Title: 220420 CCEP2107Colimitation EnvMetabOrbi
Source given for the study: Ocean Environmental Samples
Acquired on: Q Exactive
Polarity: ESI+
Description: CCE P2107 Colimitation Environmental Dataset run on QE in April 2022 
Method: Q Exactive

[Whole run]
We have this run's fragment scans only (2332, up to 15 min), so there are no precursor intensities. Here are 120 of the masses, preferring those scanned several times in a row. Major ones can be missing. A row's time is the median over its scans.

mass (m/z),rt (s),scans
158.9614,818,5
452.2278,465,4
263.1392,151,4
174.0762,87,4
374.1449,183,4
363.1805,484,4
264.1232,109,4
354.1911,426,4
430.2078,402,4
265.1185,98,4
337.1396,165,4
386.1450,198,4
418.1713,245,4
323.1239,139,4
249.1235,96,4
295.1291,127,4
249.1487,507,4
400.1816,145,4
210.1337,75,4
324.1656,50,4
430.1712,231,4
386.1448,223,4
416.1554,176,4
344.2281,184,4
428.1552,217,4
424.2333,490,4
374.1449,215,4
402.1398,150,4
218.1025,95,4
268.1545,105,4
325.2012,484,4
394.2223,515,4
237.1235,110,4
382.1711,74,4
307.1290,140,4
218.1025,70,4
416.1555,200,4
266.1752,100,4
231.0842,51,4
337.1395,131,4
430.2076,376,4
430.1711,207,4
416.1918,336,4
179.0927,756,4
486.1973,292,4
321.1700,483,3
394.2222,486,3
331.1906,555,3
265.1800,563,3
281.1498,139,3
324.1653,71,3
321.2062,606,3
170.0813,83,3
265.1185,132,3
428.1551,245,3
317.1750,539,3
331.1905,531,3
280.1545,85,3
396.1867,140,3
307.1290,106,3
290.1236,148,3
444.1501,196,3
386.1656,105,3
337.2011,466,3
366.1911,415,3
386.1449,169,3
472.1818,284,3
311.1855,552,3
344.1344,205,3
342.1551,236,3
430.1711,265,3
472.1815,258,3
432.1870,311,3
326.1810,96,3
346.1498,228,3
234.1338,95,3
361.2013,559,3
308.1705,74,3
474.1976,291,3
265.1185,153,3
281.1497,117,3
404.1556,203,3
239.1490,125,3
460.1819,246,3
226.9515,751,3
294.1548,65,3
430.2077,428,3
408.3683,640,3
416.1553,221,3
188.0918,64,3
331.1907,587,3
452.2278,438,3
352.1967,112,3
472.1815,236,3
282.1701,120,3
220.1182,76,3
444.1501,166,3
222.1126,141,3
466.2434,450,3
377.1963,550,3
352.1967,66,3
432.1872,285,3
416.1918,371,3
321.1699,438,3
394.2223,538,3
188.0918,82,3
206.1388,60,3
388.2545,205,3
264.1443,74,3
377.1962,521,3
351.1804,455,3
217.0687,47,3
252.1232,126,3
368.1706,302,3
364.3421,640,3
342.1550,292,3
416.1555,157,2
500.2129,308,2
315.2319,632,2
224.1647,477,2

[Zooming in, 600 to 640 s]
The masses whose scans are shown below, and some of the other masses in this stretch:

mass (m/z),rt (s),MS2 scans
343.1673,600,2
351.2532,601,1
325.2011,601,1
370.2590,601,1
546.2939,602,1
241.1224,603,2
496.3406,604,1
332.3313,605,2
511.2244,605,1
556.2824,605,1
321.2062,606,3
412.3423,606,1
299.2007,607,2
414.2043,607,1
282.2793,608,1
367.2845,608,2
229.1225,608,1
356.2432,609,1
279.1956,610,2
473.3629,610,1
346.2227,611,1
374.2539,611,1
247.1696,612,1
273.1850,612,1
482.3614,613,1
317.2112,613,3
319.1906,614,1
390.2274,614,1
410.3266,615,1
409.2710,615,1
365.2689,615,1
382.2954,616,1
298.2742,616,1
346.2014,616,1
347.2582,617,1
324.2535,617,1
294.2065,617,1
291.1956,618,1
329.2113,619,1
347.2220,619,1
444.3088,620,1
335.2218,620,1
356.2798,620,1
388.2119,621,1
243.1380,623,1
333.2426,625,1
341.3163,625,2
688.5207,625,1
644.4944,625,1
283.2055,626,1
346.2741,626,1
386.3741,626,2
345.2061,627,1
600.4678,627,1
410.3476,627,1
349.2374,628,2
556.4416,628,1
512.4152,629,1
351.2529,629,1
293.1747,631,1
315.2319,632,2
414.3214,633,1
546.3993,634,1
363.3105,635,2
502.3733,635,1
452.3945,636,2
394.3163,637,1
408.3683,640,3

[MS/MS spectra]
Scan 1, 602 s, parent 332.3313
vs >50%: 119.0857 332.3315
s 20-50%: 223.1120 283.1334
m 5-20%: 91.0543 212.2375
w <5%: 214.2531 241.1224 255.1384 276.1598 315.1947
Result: Benzyl-dimethyl-tetradecylammonium, CCCCCCCCCCCCCC[N+](C)(C)Cc1ccccc1 or a close isomer (C23H42N, [M]+). This scan alone may not settle the call. (p = 0.93).
Peak assignments: 91.0543 C7H7+; 119.0857 C9H11+; 212.2375 C14H30N+; 332.3315 precursor

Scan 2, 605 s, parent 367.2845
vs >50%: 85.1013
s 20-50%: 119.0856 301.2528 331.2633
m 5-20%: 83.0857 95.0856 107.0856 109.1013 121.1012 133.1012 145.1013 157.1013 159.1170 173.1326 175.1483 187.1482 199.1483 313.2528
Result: The ion is C22H39O4+. (p = 1.00).
Peak assignments: 83.0857 C6H11+; 85.1013 C6H13+; 95.0856 C7H11+; 107.0856 C8H11+; 109.1013 C8H13+; 119.0856 C9H11+; 121.1012 C9H13+; 133.1012 C10H13+; 145.1013 C11H13+; 157.1013 C12H13+; 159.1170 C12H15+; 173.1326 C13H17+; 175.1483 C13H19+; 187.1482 C14H19+; 199.1483 C15H19+; 301.2528 C21H33O+; 313.2528 C22H33O+ (3 H2O lost); 331.2633 C22H35O2+ (2 H2O lost)

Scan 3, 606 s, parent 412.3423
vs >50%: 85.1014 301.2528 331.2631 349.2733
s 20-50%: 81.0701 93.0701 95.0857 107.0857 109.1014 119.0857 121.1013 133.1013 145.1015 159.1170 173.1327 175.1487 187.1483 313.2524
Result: The ion is C24H46NO4+. (p = 0.91).
Peak assignments: 81.0701 C6H9+; 85.1014 C6H13+; 93.0701 C7H9+; 95.0857 C7H11+; 107.0857 C8H11+; 109.1014 C8H13+; 119.0857 C9H11+; 121.1013 C9H13+; 133.1013 C10H13+; 145.1015 C11H13+; 159.1170 C12H15+; 173.1327 C13H17+; 175.1487 C13H19+; 187.1483 C14H19+; 301.2528 C21H33O+; 313.2524 C22H33O+; 331.2631 C22H35O2+; 349.2733 C22H37O3+

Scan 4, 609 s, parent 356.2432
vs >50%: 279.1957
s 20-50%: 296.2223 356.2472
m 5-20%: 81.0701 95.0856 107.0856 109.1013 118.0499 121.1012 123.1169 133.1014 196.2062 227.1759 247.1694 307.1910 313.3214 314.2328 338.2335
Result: The ion is C19H34NO5+. (p = 1.00).
Peak assignments: 81.0701 C6H9+; 95.0856 C7H11+; 107.0856 C8H11+; 109.1013 C8H13+; 118.0499 C4H8NO3+; 121.1012 C9H13+; 123.1169 C9H15+; 133.1014 C10H13+; 196.2062 C13H26N+; 247.1694 C16H23O2+; 279.1957 C17H27O3+ (C2H7NO2 lost); 296.2223 C17H30NO3+ (C2H4O2 lost); 307.1910 C18H27O4+; 314.2328 C17H32NO4+ (C2H2O lost); 338.2335 C19H32NO4+ (H2O lost); 356.2472 precursor

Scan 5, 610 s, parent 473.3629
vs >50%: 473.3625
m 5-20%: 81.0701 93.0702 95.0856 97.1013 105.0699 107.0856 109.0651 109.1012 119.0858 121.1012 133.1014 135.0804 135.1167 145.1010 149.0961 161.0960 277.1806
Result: Level 3: related to the [M+H]+ ion of Oleanolic acid, CC1(C)CCC2(C(=O)O)CCC3(C)C(=CCC4C5(C)CCC(O)C(C)(C)C5CCC43C)C2C1, with +O (+15.9949 Da). 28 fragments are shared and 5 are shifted. Likely C30H48O4, observed as [M+H]+. The link is tentative.
Peak assignments: 81.0701 C6H9+; 93.0702 C7H9+; 95.0856 C7H11+; 97.1013 C7H13+; 105.0699 C8H9+; 107.0856 C8H11+; 109.0651 C7H9O+; 109.1012 C8H13+; 119.0858 C9H11+; 121.1012 C9H13+; 133.1014 C10H13+; 135.0804 C9H11O+; 135.1167 C10H15+; 145.1010 C11H13+; 149.0961 C10H13O+; 161.0960 C11H13O+; 473.3625 precursor

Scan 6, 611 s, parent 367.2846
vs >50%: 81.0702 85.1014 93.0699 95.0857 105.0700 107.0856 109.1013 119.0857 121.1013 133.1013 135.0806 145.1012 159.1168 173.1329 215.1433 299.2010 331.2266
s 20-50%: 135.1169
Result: Ion C22H39O4+, likely [M+H]+ of C22H38O4; structure open. (p = 0.88).
Peak assignments: 81.0702 C6H9+; 85.1014 C6H13+; 93.0699 C7H9+; 95.0857 C7H11+; 105.0700 C8H9+; 107.0856 C8H11+; 109.1013 C8H13+; 119.0857 C9H11+; 121.1013 C9H13+; 133.1013 C10H13+; 135.0806 C9H11O+; 135.1169 C10H15+; 145.1012 C11H13+; 159.1168 C12H15+; 173.1329 C13H17+

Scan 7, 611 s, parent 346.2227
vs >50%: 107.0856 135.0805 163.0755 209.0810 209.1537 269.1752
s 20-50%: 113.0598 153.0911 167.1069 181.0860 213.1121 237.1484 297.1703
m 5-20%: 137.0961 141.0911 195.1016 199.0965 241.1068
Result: Ion C17H32NO6+, likely [M+NH4]+ of C17H28O6; structure open. (p = 0.99).
Peak assignments: 107.0856 C8H11+; 113.0598 C6H9O2+; 135.0805 C9H11O+; 137.0961 C9H13O+; 141.0911 C8H13O2+; 153.0911 C9H13O2+; 163.0755 C10H11O2+; 167.1069 C10H15O2+; 181.0860 C10H13O3+; 199.0965 C10H15O4+; 209.1537 C13H21O2+; 213.1121 C11H17O4+; 237.1484 C14H21O3+; 269.1752 C15H25O4+ (C2H7NO2 lost); 297.1703 C16H25O5+

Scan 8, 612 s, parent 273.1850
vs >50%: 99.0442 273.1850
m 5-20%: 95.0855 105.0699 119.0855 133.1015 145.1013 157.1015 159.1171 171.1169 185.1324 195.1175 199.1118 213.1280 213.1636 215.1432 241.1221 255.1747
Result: The ion is C18H25O2+. (p = 1.00).
Peak assignments: 95.0855 C7H11+; 99.0442 C5H7O2+; 105.0699 C8H9+; 119.0855 C9H11+; 133.1015 C10H13+; 145.1013 C11H13+; 157.1015 C12H13+; 159.1171 C12H15+; 171.1169 C13H15+; 185.1324 C14H17+ (C4H8O2 lost); 195.1175 C15H15+; 199.1118 C14H15O+ (C4H10O lost); 213.1280 C15H17O+ (C3H8O lost); 213.1636 C16H21+ (C2H4O2 lost); 215.1432 C15H19O+ (C3H6O lost); 255.1747 C18H23O+ (H2O lost); 273.1850 precursor

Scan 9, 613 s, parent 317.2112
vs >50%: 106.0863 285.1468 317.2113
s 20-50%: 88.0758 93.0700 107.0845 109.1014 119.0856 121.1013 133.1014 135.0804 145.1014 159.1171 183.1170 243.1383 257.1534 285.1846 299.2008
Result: Ion C20H29O3+, likely [M+H]+ of C20H28O3; structure open. (p = 0.78).
Peak assignments: 93.0700 C7H9+; 109.1014 C8H13+; 119.0856 C9H11+; 121.1013 C9H13+; 133.1014 C10H13+; 135.0804 C9H11O+; 145.1014 C11H13+; 159.1171 C12H15+; 183.1170 C14H15+; 243.1383 C16H19O2+ (C4H10O lost); 257.1534 C17H21O2+ (C3H8O lost); 285.1846 C19H25O2+ (CH4O lost); 299.2008 C20H27O2+ (H2O lost); 317.2113 precursor

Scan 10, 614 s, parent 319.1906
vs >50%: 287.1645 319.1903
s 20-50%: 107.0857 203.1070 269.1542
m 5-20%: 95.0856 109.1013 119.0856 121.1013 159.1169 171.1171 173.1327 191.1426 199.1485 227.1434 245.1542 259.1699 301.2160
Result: The ion is C19H27O4+. (p = 1.00).
Peak assignments: 95.0856 C7H11+; 107.0857 C8H11+; 109.1013 C8H13+; 119.0856 C9H11+; 121.1013 C9H13+; 159.1169 C12H15+; 171.1171 C13H15+; 173.1327 C13H17+; 191.1426 C13H19O+; 199.1485 C15H19+; 203.1070 C13H15O2+; 227.1434 C16H19O+ (C3H8O3 lost); 245.1542 C16H21O2+ (C3H6O2 lost); 259.1699 C17H23O2+ (C2H4O2 lost); 269.1542 C18H21O2+; 287.1645 C18H23O3+ (CH4O lost); 319.1903 precursor

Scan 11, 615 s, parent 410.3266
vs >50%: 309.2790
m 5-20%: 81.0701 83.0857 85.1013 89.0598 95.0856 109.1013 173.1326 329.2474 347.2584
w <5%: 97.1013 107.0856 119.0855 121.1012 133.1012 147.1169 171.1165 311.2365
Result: Ion formula probably C24H44NO4+. (p = 0.84).
Peak assignments: 81.0701 C6H9+; 83.0857 C6H11+; 85.1013 C6H13+; 95.0856 C7H11+; 97.1013 C7H13+; 107.0856 C8H11+; 109.1013 C8H13+; 121.1012 C9H13+; 173.1326 C13H17+; 309.2790 C20H37O2+; 311.2365 C22H31O+; 329.2474 C22H33O2+; 347.2584 C22H35O3+

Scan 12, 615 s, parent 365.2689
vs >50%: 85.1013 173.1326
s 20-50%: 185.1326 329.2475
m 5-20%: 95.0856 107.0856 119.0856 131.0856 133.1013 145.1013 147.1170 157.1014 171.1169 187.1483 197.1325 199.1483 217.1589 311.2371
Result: The ion is C22H37O4+. (p = 1.00).
Peak assignments: 85.1013 C6H13+; 95.0856 C7H11+; 107.0856 C8H11+; 119.0856 C9H11+; 131.0856 C10H11+; 133.1013 C10H13+; 145.1013 C11H13+; 147.1170 C11H15+; 157.1014 C12H13+; 171.1169 C13H15+; 173.1326 C13H17+; 185.1326 C14H17+; 187.1483 C14H19+; 197.1325 C15H17+; 199.1483 C15H19+; 217.1589 C15H21O+; 311.2371 C22H31O+ (3 H2O lost); 329.2475 C22H33O2+ (2 H2O lost)

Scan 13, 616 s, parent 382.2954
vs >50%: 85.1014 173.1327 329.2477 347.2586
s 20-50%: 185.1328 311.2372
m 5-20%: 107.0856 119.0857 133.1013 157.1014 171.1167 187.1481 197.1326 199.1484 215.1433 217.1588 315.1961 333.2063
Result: Ion C22H40NO4+, likely [M+NH4]+ of C22H36O4; structure open. (p = 0.98).
Peak assignments: 85.1014 C6H13+; 107.0856 C8H11+; 119.0857 C9H11+; 133.1013 C10H13+; 157.1014 C12H13+; 171.1167 C13H15+; 173.1327 C13H17+; 185.1328 C14H17+; 187.1481 C14H19+; 197.1326 C15H17+; 199.1484 C15H19+; 311.2372 C22H31O+; 329.2477 C22H33O2+ (2 H2O + NH3 lost); 347.2586 C22H35O3+ (H2O + NH3 lost)

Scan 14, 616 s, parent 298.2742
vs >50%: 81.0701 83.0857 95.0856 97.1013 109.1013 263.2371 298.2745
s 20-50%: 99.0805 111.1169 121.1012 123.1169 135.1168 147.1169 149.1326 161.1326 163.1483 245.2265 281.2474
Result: The ion is C18H36NO2+. (p = 1.00).
Peak assignments: 81.0701 C6H9+; 83.0857 C6H11+; 95.0856 C7H11+; 97.1013 C7H13+; 99.0805 C6H11O+; 109.1013 C8H13+; 111.1169 C8H15+; 121.1012 C9H13+; 123.1169 C9H15+; 135.1168 C10H15+; 147.1169 C11H15+; 149.1326 C11H17+; 161.1326 C12H17+; 163.1483 C12H19+; 245.2265 C18H29+ (2 H2O + NH3 lost); 263.2371 C18H31O+ (H2O + NH3 lost); 281.2474 C18H33O2+ (NH3 lost); 298.2745 precursor

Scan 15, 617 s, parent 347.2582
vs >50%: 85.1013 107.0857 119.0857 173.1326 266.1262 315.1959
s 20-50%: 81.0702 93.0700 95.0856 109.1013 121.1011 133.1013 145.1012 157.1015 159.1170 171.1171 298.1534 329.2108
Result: Elutes with scan 13, and together they fit one molecule, C22H36O4, as [M+NH4]+ there and [M+H-H2O]+ here. The ion is then C22H35O3+.
Peak assignments: 81.0702 C6H9+; 85.1013 C6H13+; 93.0700 C7H9+; 95.0856 C7H11+; 107.0857 C8H11+; 109.1013 C8H13+; 119.0857 C9H11+; 121.1011 C9H13+; 133.1013 C10H13+; 145.1012 C11H13+; 157.1015 C12H13+; 159.1170 C12H15+; 171.1171 C13H15+; 173.1326 C13H17+

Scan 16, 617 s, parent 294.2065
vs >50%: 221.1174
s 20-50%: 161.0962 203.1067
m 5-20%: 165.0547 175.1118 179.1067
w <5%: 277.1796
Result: The ion is C17H28NO3+. (p = 1.00). Class: Benzene and substituted derivatives.
Peak assignments: 161.0962 C11H13O+; 165.0547 C9H9O3+; 175.1118 C12H15O+; 179.1067 C11H15O2+; 221.1174 C13H17O3+ (C4H11N lost)

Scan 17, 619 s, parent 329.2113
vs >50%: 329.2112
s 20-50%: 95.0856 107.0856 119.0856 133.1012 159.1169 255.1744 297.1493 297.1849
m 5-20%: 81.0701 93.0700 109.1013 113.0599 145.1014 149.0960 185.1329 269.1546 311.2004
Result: The ion is C21H29O3+. (p = 1.00).
Peak assignments: 81.0701 C6H9+; 93.0700 C7H9+; 95.0856 C7H11+; 107.0856 C8H11+; 109.1013 C8H13+; 113.0599 C6H9O2+; 119.0856 C9H11+; 133.1012 C10H13+; 145.1014 C11H13+; 149.0960 C10H13O+; 159.1169 C12H15+; 185.1329 C14H17+; 255.1744 C18H23O+ (C3H6O2 lost); 269.1546 C18H21O2+ (C3H8O lost); 297.1849 C20H25O2+ (CH4O lost); 311.2004 C21H27O2+ (H2O lost); 329.2112 precursor

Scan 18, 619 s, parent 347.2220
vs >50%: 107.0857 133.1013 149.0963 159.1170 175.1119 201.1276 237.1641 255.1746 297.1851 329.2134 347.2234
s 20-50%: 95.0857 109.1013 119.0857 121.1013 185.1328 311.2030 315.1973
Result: The ion is C21H31O4+. (p = 1.00).
Peak assignments: 95.0857 C7H11+; 107.0857 C8H11+; 109.1013 C8H13+; 119.0857 C9H11+; 121.1013 C9H13+; 133.1013 C10H13+; 149.0963 C10H13O+; 159.1170 C12H15+; 175.1119 C12H15O+; 185.1328 C14H17+; 201.1276 C14H17O+; 237.1641 C18H21+; 255.1746 C18H23O+ (C3H8O3 lost); 297.1851 C20H25O2+; 347.2234 precursor

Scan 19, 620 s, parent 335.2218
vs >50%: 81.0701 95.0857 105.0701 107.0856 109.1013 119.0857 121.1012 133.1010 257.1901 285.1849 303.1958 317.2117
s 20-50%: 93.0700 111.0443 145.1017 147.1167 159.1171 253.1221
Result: The ion is C20H31O4+. (p = 1.00).
Peak assignments: 81.0701 C6H9+; 93.0700 C7H9+; 95.0857 C7H11+; 105.0701 C8H9+; 107.0856 C8H11+; 109.1013 C8H13+; 111.0443 C6H7O2+; 119.0857 C9H11+; 121.1012 C9H13+; 133.1010 C10H13+; 145.1017 C11H13+; 147.1167 C11H15+; 159.1171 C12H15+; 257.1901 C18H25O+ (C2H6O3 lost); 285.1849 C19H25O2+; 303.1958 C19H27O3+ (CH4O lost); 317.2117 C20H29O3+ (H2O lost)

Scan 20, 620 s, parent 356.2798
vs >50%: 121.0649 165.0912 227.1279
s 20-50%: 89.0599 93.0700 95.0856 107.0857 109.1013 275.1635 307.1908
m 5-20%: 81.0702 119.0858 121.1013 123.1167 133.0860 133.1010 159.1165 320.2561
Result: Ion C20H38NO4+, likely [M+NH4]+ of C20H34O4; structure open. (p = 0.95).
Ranked candidates for C20H34O4 [M+NH4]+: 12beta-hydroxycyclooctatin, CC(C)C1CC(O)C2(C)CC3C(CO)CC(O)C3C(C)(O)CC=C12 0.08; Kirenol, CC1(C(O)CO)C=C2CCC3C(C)(CO)CC(O)CC3(C)C2CC1 0.06; aphidicolin, CC1(CO)C(O)CCC2(C)C1CCC1CC3CC12CCC3(O)CO 0.06; 17-hydroxycyclooctatin, (rel)-, CC(CO)C1CCC2(C)CC3C(CO)CC(O)C3C(C)(O)CC=C12 0.03; 14-Hydroxycyclooctatin, CC(C)C1(O)CCC2(C)CC3C(CO)CC(O)C3C(C)(O)CC=C21 0.03; something else 0.74
Peak assignments: 81.0702 C6H9+; 93.0700 C7H9+; 95.0856 C7H11+; 107.0857 C8H11+; 109.1013 C8H13+; 119.0858 C9H11+; 121.0649 C8H9O+; 121.1013 C9H13+; 123.1167 C9H15+; 133.1010 C10H13+; 159.1165 C12H15+; 165.0912 C10H13O2+; 227.1279 C12H19O4+

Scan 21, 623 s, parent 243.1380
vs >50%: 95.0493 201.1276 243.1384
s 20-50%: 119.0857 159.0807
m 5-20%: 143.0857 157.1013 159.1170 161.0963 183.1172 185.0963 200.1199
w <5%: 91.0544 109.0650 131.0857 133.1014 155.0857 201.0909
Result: The ion is C16H19O2+. (p = 1.00).
Peak assignments: 91.0544 C7H7+; 95.0493 C6H7O+; 109.0650 C7H9O+; 119.0857 C9H11+; 131.0857 C10H11+; 143.0857 C11H11+; 155.0857 C12H11+ (C4H8O2 lost); 157.1013 C12H13+ (C4H6O2 lost); 159.0807 C11H11O+ (C5H8O lost); 159.1170 C12H15+ (C4H4O2 lost); 161.0963 C11H13O+ (C5H6O lost); 183.1172 C14H15+ (C2H4O2 lost); 185.0963 C13H13O+ (C3H6O lost); 200.1199 C14H16O+•; 201.0909 C13H13O2+ (C3H6 lost); 201.1276 C14H17O+ (C2H2O lost); 243.1384 precursor

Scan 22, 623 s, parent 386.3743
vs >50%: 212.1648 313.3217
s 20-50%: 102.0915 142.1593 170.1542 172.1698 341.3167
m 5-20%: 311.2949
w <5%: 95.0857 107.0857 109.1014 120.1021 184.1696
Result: Ion formula probably C22H48N3O2+. This scan alone may not settle the call. (p = 0.84).
Peak assignments: 102.0915 C5H12NO+; 142.1593 C9H20N+; 170.1542 C10H20NO+; 172.1698 C10H22NO+; 212.1648 C12H22NO2+; 311.2949 C20H39O2+ (C2H9N3 lost); 313.3217 C19H41N2O+ (C3H7NO lost); 341.3167 C20H41N2O2+ (C2H7N lost)

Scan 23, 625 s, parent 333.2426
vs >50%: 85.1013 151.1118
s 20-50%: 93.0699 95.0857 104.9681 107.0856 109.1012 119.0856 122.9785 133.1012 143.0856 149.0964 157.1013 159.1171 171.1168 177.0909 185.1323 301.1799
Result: The ion is C21H33O3+. (p = 1.00).
Peak assignments: 85.1013 C6H13+; 93.0699 C7H9+; 95.0857 C7H11+; 107.0856 C8H11+; 109.1012 C8H13+; 119.0856 C9H11+; 133.1012 C10H13+; 143.0856 C11H11+; 149.0964 C10H13O+; 151.1118 C10H15O+; 157.1013 C12H13+; 159.1171 C12H15+; 171.1168 C13H15+; 177.0909 C11H13O2+; 185.1323 C14H17+

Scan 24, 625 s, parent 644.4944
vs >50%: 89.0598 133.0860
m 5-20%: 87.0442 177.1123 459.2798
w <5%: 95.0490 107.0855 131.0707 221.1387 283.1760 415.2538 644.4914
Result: Ion C32H70NO11+, likely [M+NH4]+ of C32H66O11; structure open. (p = 0.90).
Ranked candidates for C32H66O11 [M+NH4]+: CCCCCCCCCCCCOCCOCCOCCOCCOCCOCCOCCOCCOCCOCCO 0.37; CC(C)CC(C)CC(CC(C)C)OCCOCCOCCOCCOCCOCCOCCOCCOCCOCCO 0.06; CCCCCCCCCCC(C)OCCOCCOCCOCCOCCOCCOCCOCCOCCOCCO (in silico) 0.04; something else 0.53
Peak assignments: 87.0442 C4H7O2+; 89.0598 C4H9O2+; 133.0860 C6H13O3+; 177.1123 C8H17O4+; 459.2798 C20H43O11+; 644.4914 precursor

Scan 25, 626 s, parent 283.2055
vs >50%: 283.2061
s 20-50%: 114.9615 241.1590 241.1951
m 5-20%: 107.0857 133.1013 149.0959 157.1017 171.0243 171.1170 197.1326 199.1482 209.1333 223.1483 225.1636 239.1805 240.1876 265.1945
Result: The ion is C20H27O+. (p = 1.00).
Peak assignments: 107.0857 C8H11+; 133.1013 C10H13+; 149.0959 C10H13O+; 157.1017 C12H13+; 171.1170 C13H15+; 197.1326 C15H17+ (C5H10O lost); 199.1482 C15H19+ (C5H8O lost); 209.1333 C16H17+ (C4H10O lost); 223.1483 C17H19+ (C3H8O lost); 225.1636 C17H21+ (C3H6O lost); 239.1805 C18H23+ (C2H4O lost); 240.1876 C18H24+•; 241.1590 C17H21O+ (C3H6 lost); 241.1951 C18H25+ (C2H2O lost); 265.1945 C20H25+ (H2O lost); 283.2061 precursor

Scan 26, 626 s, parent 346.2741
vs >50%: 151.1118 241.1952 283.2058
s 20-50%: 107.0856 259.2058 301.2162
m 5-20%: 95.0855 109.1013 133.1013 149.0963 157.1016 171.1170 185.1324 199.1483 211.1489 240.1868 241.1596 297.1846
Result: The ion is C22H36NO2+. (p = 0.92).
Peak assignments: 95.0855 C7H11+; 107.0856 C8H11+; 109.1013 C8H13+; 133.1013 C10H13+; 149.0963 C10H13O+; 151.1118 C10H15O+; 157.1016 C12H13+; 171.1170 C13H15+; 185.1324 C14H17+; 199.1483 C15H19+; 241.1952 C18H25+; 259.2058 C18H27O+ (C4H9NO lost); 283.2058 C20H27O+; 301.2162 C20H29O2+ (C2H7N lost)

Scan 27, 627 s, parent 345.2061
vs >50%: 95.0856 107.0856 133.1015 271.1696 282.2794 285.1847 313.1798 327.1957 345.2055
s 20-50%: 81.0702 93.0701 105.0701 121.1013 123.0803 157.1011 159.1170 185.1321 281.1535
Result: The ion is C21H29O4+. (p = 1.00).
Peak assignments: 81.0702 C6H9+; 93.0701 C7H9+; 95.0856 C7H11+; 105.0701 C8H9+; 107.0856 C8H11+; 121.1013 C9H13+; 123.0803 C8H11O+; 133.1015 C10H13+; 157.1011 C12H13+; 159.1170 C12H15+; 185.1321 C14H17+; 271.1696 C18H23O2+ (C3H6O2 lost); 281.1535 C19H21O2+; 285.1847 C19H25O2+ (C2H4O2 lost); 313.1798 C20H25O3+ (CH4O lost); 327.1957 C21H27O3+ (H2O lost); 345.2055 precursor

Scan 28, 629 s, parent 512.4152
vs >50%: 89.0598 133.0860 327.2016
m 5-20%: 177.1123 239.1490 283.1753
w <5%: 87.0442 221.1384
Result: Ion C26H58NO8+, likely [M+NH4]+ of C26H54O8; structure open. (p = 0.96). Class: Organooxygen compounds.
Peak assignments: 89.0598 C4H9O2+; 133.0860 C6H13O3+; 177.1123 C8H17O4+; 239.1490 C10H23O6+; 283.1753 C12H27O7+; 327.2016 C14H31O8+

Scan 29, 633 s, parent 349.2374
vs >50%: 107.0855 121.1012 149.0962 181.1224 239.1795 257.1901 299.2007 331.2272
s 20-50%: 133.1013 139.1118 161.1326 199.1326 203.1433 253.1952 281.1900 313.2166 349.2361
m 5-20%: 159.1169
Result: The ion is C21H33O4+. (p = 1.00).
Peak assignments: 107.0855 C8H11+; 121.1012 C9H13+; 133.1013 C10H13+; 139.1118 C9H15O+; 149.0962 C10H13O+; 159.1169 C12H15+; 161.1326 C12H17+; 181.1224 C11H17O2+; 199.1326 C11H19O3+; 203.1433 C14H19O+; 239.1795 C18H23+; 253.1952 C19H25+; 257.1901 C18H25O+ (C3H8O3 lost); 281.1900 C20H25O+; 299.2007 C20H27O2+; 313.2166 C21H29O2+ (2 H2O lost); 331.2272 C21H31O3+ (H2O lost); 349.2361 precursor

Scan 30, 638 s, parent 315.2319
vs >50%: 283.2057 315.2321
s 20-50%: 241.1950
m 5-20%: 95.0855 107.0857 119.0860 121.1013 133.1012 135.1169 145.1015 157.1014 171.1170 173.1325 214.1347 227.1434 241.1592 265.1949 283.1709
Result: The ion is C21H31O2+. (p = 1.00).
Peak assignments: 95.0855 C7H11+; 107.0857 C8H11+; 119.0860 C9H11+; 121.1013 C9H13+; 133.1012 C10H13+; 135.1169 C10H15+; 145.1015 C11H13+; 157.1014 C12H13+; 171.1170 C13H15+; 173.1325 C13H17+; 227.1434 C16H19O+ (C5H12O lost); 241.1592 C17H21O+ (C4H10O lost); 241.1950 C18H25+ (C3H6O2 lost); 265.1949 C20H25+; 283.2057 C20H27O+ (CH4O lost); 315.2321 precursor

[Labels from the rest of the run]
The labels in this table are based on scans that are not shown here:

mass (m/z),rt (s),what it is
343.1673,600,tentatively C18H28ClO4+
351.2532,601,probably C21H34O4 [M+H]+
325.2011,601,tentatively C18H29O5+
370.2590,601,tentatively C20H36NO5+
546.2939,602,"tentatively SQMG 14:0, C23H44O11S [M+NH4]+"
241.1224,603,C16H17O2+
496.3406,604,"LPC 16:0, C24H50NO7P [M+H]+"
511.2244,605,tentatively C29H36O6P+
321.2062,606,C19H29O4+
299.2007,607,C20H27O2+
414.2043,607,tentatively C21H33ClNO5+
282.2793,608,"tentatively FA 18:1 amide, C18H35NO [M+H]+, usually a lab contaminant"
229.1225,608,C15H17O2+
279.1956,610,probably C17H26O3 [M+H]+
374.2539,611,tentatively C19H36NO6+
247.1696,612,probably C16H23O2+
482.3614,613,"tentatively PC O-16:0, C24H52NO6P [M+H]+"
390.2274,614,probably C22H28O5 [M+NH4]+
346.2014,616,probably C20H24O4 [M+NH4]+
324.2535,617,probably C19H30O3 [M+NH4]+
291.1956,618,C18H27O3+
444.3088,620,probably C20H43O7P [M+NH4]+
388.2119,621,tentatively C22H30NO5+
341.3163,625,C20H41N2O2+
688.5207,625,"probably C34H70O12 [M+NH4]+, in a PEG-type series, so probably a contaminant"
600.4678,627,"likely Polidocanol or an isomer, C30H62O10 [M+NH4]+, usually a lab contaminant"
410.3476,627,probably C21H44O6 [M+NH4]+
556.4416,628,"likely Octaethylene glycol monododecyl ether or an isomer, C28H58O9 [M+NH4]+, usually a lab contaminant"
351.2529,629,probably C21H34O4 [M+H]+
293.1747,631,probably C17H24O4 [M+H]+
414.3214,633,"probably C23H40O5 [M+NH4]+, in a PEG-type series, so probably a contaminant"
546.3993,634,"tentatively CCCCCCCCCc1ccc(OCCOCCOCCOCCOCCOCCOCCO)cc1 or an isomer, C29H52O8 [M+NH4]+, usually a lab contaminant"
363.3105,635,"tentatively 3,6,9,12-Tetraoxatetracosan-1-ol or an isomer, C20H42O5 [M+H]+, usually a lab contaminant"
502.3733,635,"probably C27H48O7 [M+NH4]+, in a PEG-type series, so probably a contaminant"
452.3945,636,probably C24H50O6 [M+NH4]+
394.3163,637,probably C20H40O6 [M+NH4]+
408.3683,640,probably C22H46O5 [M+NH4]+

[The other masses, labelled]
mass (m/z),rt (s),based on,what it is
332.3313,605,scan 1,"likely Benzyl-dimethyl-tetradecylammonium or an isomer, C23H42N [M]+, usually a lab contaminant"
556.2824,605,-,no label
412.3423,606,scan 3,C24H46NO4+
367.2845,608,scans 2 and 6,probably C22H38O4 [M+H]+
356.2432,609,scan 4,C19H34NO5+
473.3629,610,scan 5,probably C30H48O4 [M+H]+
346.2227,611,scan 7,probably C17H28O6 [M+NH4]+
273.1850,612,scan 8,C18H25O2+
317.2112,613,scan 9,probably C20H28O3 [M+H]+
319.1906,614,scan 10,C19H27O4+
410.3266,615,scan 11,tentatively C24H44NO4+
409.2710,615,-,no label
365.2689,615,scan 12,C22H37O4+
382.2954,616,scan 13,probably C22H36O4 [M+NH4]+
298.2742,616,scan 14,C18H36NO2+
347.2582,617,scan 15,C22H35O3+
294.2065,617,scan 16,C17H28NO3+
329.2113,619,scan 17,C21H29O3+
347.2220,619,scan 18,C21H31O4+
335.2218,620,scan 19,C20H31O4+
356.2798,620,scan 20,probably C20H34O4 [M+NH4]+
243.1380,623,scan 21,C16H19O2+
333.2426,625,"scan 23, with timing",probably [M+H-H2O]+ of the molecule that gives 351.2529 (C21H34O4)
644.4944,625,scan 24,"probably C32H66O11 [M+NH4]+, in a PEG-type series, so probably a contaminant"
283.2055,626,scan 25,C20H27O+
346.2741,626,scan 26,C22H36NO2+
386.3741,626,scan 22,tentatively C22H48N3O2+
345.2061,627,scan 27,C21H29O4+
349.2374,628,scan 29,C21H33O4+
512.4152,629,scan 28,"probably C26H54O8 [M+NH4]+, in a PEG-type series, so probably a contaminant"
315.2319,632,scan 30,C21H31O2+

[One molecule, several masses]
- At 629 s, 2 masses probably come from one molecule, C21H34O4: 351.2529 [M+H]+ and 333.2426 [M+H-H2O]+.